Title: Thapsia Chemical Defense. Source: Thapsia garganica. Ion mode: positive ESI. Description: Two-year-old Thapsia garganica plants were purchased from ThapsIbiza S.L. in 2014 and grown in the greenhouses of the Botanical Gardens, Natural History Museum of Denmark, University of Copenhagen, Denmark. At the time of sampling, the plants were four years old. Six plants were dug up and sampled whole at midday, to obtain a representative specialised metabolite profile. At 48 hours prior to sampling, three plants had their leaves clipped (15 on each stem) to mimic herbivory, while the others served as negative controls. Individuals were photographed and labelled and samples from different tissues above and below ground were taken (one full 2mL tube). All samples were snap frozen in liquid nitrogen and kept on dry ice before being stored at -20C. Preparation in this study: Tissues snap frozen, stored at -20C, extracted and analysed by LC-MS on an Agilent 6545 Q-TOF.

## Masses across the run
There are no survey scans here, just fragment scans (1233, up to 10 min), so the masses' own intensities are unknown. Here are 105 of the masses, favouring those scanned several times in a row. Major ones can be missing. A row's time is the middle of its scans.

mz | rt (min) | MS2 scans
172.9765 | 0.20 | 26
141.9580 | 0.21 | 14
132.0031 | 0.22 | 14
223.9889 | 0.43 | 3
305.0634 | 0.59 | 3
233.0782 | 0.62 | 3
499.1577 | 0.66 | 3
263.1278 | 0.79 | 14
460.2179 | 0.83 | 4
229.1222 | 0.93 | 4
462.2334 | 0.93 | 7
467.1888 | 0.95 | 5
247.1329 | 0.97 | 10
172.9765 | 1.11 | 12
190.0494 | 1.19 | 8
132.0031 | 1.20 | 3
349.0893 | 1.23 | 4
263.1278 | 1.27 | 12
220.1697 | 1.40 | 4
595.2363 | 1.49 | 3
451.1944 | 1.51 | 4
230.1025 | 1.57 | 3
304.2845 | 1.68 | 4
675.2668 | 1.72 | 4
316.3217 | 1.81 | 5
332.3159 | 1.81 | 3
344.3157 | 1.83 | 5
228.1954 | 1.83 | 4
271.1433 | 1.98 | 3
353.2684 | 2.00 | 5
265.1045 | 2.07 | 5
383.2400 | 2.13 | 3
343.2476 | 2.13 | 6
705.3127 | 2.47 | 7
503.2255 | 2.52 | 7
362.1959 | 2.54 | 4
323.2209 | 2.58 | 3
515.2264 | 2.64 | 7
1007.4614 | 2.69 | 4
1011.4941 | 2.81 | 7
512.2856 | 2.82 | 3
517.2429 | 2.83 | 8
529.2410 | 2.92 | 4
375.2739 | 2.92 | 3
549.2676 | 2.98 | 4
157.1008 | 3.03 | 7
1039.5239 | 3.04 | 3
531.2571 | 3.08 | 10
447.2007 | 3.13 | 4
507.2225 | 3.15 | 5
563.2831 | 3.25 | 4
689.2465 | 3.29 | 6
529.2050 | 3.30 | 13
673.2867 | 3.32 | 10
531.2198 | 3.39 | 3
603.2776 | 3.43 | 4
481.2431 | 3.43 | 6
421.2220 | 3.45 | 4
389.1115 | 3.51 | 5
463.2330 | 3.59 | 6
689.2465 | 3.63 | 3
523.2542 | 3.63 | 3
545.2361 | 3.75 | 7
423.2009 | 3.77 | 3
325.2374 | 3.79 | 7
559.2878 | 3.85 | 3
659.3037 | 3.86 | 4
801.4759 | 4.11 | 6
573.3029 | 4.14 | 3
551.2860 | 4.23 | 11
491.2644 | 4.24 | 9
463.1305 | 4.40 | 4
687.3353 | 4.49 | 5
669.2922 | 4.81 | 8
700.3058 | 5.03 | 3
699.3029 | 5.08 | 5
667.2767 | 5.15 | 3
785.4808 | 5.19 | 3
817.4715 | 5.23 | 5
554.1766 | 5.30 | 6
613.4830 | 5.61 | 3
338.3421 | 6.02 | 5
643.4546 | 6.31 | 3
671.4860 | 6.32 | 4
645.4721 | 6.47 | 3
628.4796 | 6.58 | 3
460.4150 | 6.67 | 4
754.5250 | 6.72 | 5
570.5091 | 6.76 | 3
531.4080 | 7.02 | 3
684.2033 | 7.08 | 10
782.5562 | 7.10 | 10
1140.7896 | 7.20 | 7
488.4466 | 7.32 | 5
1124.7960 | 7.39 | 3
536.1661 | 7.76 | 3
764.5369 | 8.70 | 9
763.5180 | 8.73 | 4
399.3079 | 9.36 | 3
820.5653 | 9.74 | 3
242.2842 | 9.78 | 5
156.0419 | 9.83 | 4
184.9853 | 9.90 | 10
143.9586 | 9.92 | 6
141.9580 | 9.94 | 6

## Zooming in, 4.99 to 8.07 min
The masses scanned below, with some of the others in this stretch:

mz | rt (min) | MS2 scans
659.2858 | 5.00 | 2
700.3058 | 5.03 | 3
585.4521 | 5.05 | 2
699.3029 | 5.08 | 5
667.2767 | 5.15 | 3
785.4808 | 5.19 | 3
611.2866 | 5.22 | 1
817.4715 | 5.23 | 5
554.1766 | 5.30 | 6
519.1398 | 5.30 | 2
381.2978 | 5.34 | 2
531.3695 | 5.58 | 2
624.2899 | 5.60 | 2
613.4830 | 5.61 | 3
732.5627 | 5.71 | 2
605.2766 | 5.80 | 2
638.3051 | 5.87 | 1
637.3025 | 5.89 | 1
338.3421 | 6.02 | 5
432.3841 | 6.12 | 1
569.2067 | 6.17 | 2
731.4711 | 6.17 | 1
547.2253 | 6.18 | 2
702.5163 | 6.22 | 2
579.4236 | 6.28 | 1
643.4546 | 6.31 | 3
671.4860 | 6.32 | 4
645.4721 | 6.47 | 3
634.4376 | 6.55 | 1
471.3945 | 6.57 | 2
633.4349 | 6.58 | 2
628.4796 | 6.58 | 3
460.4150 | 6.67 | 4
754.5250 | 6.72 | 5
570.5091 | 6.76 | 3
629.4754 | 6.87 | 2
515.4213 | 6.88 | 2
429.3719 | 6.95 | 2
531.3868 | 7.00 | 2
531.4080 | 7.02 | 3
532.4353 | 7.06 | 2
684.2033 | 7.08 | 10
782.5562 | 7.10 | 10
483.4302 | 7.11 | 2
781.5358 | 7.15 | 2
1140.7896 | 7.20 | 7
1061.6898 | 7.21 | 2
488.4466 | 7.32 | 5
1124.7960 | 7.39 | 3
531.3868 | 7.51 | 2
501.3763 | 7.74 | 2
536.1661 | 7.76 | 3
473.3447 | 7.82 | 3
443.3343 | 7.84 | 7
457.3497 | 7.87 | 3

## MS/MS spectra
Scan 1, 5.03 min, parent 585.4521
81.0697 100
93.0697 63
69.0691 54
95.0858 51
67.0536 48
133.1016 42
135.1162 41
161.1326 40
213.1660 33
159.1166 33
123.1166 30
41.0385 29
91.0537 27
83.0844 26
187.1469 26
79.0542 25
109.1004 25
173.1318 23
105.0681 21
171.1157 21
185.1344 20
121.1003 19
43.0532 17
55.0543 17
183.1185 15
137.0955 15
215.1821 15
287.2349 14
Ion formula probably C37H61O5+.
Peaks:
- 287.2349 C20H31O+
- 187.1469 C14H19+
- 173.1318 C13H17+
- 171.1157 C13H15+
- 161.1326 C12H17+
- 159.1166 C12H15+
- 137.0955 C9H13O+
- 135.1162 C10H15+
- 133.1016 C10H13+
- 123.1166 C9H15+
- 121.1003 C9H13+
- 109.1004 C8H13+
- 95.0858 C7H11+
- 93.0697 C7H9+
- 91.0537 C7H7+
- 83.0844 C6H11+
- 81.0697 C6H9+
- 79.0542 C6H7+
- 69.0691 C5H9+
- 67.0536 C5H7+
- 55.0543 C4H7+
- 43.0532 C3H7+
- 41.0385 C3H5+

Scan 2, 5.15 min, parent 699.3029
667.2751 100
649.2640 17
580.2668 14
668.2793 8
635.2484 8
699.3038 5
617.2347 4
C38H43N4O9+; most likely C38H42N4O9 as [M+H]+. No structure assigned.
Ranked candidates for C38H42N4O9 [M+H]+:
- COC(=O)CCC1=C(CC(=O)OC)c2cc3[nH]c(cc4nc(cc5[nH]c(cc1n2)c(CCC(=O)OC)c5CC(=O)OC)C(C)(C)C4=O)c(C)c3C: 0.11
- COC(=O)CCC1=C(CC(=O)OC)c2cc3[nH]c(cc4nc(cc5[nH]c(cc1n2)c(CCC(=O)OC)c5CC(=O)OC)C(=O)C4(C)C)c(C)c3C: 0.07
- not listed: 0.82
Peaks:
- 699.3038 C38H43N4O9+ precursor
- 667.2751 C37H39N4O8+ (loss of CH4O)
- 649.2640 C37H37N4O7+
- 635.2484 C36H35N4O7+

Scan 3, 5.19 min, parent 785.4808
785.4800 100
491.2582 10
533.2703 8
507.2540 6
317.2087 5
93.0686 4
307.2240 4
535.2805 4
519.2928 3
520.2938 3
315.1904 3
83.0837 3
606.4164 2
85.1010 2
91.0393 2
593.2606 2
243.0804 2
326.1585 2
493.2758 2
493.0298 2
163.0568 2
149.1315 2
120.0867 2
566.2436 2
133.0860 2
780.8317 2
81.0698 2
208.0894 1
By mass alone: 91.0393 C3H7O3+, 85.1010 C6H13+, 81.0698 C6H9+. No confident formula. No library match.

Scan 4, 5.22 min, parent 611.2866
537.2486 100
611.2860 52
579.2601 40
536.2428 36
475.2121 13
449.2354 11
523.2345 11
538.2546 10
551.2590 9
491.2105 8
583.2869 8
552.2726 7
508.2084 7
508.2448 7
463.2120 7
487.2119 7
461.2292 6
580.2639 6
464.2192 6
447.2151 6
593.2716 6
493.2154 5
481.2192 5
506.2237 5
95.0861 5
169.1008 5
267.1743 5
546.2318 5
C35H39N4O6+; most likely C35H38N4O6 as [M+H]+. No structure assigned.
Peaks:
- 611.2860 C35H39N4O6+ precursor
- 593.2716 C35H37N4O5+ (loss of H2O)
- 583.2869 C34H39N4O5+ (loss of CO)
- 579.2601 C34H35N4O5+ (loss of CH4O)
- 537.2486 C32H33N4O4+ (loss of C3H6O2)
- 536.2428 C34H34NO5+ (loss of CH5N3O)
- 523.2345 C31H31N4O4+ (loss of C4H8O2)
- 508.2084 C32H30NO5+
- 506.2237 C28H32N3O6+
- 487.2119 C30H31O6+
- 449.2354 C29H29N4O+
- 267.1743 C19H23O+
- 169.1008 C13H13+
- 95.0861 C7H11+

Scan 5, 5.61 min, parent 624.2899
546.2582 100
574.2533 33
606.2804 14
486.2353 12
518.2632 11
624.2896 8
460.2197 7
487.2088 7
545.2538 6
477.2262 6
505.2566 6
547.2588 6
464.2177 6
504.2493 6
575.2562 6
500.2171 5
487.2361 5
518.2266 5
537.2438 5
Formula only (level 4): C32H36F3N7O3, [M+H]+.
Peaks:
- 624.2896 C32H37F3N7O3+ precursor
- 606.2804 C32H35F3N7O2+ (loss of H2O)
- 574.2533 C31H31F3N7O+

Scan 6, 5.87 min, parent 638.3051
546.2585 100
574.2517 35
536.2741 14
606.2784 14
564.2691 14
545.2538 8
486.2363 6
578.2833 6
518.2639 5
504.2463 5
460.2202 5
Ion formula probably C37H41N4O6+. What was isolated is the M+1 isotope of that ion.

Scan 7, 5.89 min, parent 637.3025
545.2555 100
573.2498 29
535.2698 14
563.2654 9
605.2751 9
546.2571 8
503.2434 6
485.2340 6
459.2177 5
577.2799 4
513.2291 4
C37H41N4O6+; most likely C37H40N4O6 as [M+H]+. No structure assigned.
Ranked candidates for C37H40N4O6 [M+H]+:
- C=Cc1c(C)c2cc3nc(c(CC(=O)OC)c4nc(cc5[nH]c(cc1[nH]2)c(C)c5CC)C(C)=C4C(=O)OC)C(=CCC(=O)OC)C3C: 0.26
- C=Cc1c(C)c2cc3nc(c(CCC(=O)OC)c4nc(cc5[nH]c(cc1[nH]2)c(C)c5CC)C(C)=C4C(=O)OC)C(CCC(=O)O)=C3C: 0.03
- not listed: 0.71
Peaks:
- 605.2751 C36H37N4O5+ (loss of CH4O)
- 577.2799 C35H37N4O4+ (loss of C2H4O2)
- 573.2498 C35H33N4O4+
- 563.2654 C34H35N4O4+ (loss of C3H6O2)
- 545.2555 C34H33N4O3+ (loss of C3H8O3)
- 535.2698 C33H35N4O3+

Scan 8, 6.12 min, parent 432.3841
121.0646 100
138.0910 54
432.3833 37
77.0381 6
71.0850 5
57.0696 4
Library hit: CCCCCCCCCCCCCCCCCCCC(=O)NCCc1ccc(O)cc1; C28H49NO2; [M+H]+. Chain isomers are possible.
Peaks:
- 432.3833 C28H50NO2+ precursor
- 138.0910 C8H12NO+
- 121.0646 C8H9O+
- 71.0850 C5H11+
- 57.0696 C4H9+

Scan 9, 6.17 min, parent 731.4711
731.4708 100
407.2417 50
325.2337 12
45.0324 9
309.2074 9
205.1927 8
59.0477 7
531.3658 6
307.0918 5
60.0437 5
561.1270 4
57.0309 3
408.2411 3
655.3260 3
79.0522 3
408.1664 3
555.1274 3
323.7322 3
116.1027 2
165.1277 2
By mass alone: 60.0437 C2H6NO+, 45.0324 C2H5O+. No confident formula. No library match.

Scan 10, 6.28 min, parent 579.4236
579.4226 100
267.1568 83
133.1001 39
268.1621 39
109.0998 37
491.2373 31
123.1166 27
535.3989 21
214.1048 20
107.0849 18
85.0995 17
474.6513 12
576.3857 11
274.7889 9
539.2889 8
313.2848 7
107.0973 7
By mass alone: 123.1166 C9H15+, 107.0849 C8H11+. No confident formula. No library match.

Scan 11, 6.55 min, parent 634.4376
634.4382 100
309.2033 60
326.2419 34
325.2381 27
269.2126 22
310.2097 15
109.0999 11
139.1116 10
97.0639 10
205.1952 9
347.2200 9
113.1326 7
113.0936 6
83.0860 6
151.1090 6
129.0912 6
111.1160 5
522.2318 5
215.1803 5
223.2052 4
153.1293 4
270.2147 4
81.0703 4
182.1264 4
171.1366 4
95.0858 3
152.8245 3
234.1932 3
By mass alone: 129.0912 C7H13O2+, 113.1326 C8H17+, 111.1160 C8H15+, 95.0858 C7H11+, 83.0860 C6H11+, 81.0703 C6H9+. No confident formula. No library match.

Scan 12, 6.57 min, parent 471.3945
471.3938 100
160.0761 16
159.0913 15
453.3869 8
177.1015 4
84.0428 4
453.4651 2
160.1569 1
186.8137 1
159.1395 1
[M+H]+ of C30H50N2O2: N-arachinoyl-5-hydroxytryptamide, CCCCCCCCCCCCCCCCCCCC(=O)NCCc1c[nH]c2ccc(O)cc12, or an isomer much like it.
Peaks:
- 471.3938 C30H51N2O2+ precursor
- 177.1015 C10H13N2O+
- 160.0761 C10H10NO+
- 159.0913 C10H11N2+

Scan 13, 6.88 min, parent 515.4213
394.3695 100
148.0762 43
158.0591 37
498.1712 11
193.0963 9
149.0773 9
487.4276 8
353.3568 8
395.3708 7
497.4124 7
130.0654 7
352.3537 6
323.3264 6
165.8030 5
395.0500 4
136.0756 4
C32H55N2O3+; most likely C32H54N2O3 as [M+H]+. No structure assigned.
Peaks:
- 497.4124 C32H53N2O2+ (loss of H2O)
- 487.4276 C31H55N2O2+ (loss of CO)
- 394.3695 C25H48NO2+
- 193.0963 C10H13N2O2+
- 158.0591 C10H8NO+
- 148.0762 C9H10NO+
- 136.0756 C8H10NO+
- 130.0654 C9H8N+

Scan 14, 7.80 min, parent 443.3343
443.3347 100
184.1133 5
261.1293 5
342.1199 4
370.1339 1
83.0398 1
Ion formula probably C23H48NaO6+. A better scan would help confirm this.

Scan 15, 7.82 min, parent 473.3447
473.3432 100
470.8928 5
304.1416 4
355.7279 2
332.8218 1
Ion formula probably C24H50NaO7+. A better scan would help confirm this.

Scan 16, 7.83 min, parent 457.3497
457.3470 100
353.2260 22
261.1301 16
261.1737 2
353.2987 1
Ion formula probably C24H50NaO6+. A better scan would help confirm this.

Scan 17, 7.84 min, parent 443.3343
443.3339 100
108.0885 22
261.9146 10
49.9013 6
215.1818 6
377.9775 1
Ion formula probably C23H48NaO6+. A better scan would help confirm this.

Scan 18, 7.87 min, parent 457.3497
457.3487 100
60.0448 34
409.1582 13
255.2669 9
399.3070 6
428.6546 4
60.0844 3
Ion formula probably C24H50NaO6+. A better scan would help confirm this.

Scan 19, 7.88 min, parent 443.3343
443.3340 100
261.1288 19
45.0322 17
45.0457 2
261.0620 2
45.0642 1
Ion formula probably C23H48NaO6+. A better scan would help confirm this.
Ranked candidates for C23H48O6 [M+Na]+:
- 2-[2-[2-[2-(2-tridecoxyethoxy)ethoxy]ethoxy]ethoxy]ethanol, CCCCCCCCCCCCCOCCOCCOCCOCCOCCO: 0.23
- CC(C)CCCCCCCCCCOCCOCCOCCOCCOCCO: 0.05
- CC(C)CC(C)CCCC(C)CCOCCOCCOCCOCCOCCO: 0.03
- not listed: 0.69
Peaks:
- 443.3340 C23H48NaO6+ precursor
- 261.1288 C10H22NaO6+
- 45.0322 C2H5O+

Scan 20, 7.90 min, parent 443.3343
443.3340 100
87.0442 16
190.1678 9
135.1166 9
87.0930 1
Ion formula probably C23H48NaO6+. A better scan would help confirm this.
Ranked candidates for C23H48O6 [M+Na]+:
- 2-[2-[2-[2-(2-tridecoxyethoxy)ethoxy]ethoxy]ethoxy]ethanol, CCCCCCCCCCCCCOCCOCCOCCOCCOCCO: 0.19
- CC(C)CCCCCCCCCCOCCOCCOCCOCCOCCO: 0.03
- not listed: 0.78
Peaks:
- 443.3340 C23H48NaO6+ precursor
- 135.1166 C10H15+
- 87.0442 C4H7O2+

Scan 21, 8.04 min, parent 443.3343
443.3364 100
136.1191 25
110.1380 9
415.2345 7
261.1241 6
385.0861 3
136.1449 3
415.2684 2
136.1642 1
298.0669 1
Ion formula probably C23H48NaO6+. A better scan would help confirm this.

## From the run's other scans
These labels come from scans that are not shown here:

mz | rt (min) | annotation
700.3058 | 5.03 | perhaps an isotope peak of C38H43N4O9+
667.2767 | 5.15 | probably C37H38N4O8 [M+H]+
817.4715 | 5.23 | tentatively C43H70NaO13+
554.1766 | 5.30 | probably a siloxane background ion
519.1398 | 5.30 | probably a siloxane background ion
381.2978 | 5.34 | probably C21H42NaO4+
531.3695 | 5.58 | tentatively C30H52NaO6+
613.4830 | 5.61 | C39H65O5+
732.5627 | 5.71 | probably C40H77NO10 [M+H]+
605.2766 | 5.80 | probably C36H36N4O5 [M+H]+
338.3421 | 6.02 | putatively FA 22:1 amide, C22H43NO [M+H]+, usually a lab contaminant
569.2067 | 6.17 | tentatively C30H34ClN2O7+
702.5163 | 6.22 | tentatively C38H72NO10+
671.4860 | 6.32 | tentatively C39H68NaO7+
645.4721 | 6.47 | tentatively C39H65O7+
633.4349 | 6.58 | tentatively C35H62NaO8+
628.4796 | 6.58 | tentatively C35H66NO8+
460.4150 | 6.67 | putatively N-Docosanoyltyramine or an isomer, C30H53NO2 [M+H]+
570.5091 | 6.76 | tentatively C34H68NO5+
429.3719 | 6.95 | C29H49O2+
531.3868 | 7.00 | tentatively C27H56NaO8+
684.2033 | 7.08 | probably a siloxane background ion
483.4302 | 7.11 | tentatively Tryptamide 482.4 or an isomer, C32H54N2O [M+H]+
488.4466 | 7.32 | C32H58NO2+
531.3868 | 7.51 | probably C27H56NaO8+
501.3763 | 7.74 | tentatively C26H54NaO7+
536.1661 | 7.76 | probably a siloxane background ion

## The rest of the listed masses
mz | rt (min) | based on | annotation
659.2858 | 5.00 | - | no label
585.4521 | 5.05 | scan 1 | tentatively C37H61O5+
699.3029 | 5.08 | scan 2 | probably C38H42N4O9 [M+H]+
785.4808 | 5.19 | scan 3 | no label
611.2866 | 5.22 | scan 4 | probably C35H38N4O6 [M+H]+
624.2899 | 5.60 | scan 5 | probably C32H36F3N7O3 [M+H]+
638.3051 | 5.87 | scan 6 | perhaps an isotope peak of C37H41N4O6+
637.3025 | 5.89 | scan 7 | probably C37H40N4O6 [M+H]+
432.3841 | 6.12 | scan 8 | putatively CCCCCCCCCCCCCCCCCCCC(=O)NCCc1ccc(O)cc1 or an isomer, C28H49NO2 [M+H]+
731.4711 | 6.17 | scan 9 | no label
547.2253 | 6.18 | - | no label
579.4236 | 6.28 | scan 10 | no label
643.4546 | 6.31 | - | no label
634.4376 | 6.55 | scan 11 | no label
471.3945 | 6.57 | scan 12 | N-arachinoyl-5-hydroxytryptamide or an isomer, C30H50N2O2 [M+H]+
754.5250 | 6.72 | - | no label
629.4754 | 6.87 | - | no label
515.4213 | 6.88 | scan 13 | probably C32H54N2O3 [M+H]+
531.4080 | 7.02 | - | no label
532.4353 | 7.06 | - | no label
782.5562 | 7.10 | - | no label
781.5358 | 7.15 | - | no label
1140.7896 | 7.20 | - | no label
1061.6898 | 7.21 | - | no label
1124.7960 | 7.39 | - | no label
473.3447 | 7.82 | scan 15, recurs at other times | tentatively C24H50NaO7+ (perhaps background, or a peak's tail)
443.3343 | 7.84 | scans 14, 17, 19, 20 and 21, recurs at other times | tentatively C23H48NaO6+ (perhaps background, or a peak's tail)
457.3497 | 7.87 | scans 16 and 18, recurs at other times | tentatively C24H50NaO6+ (perhaps background, or a peak's tail)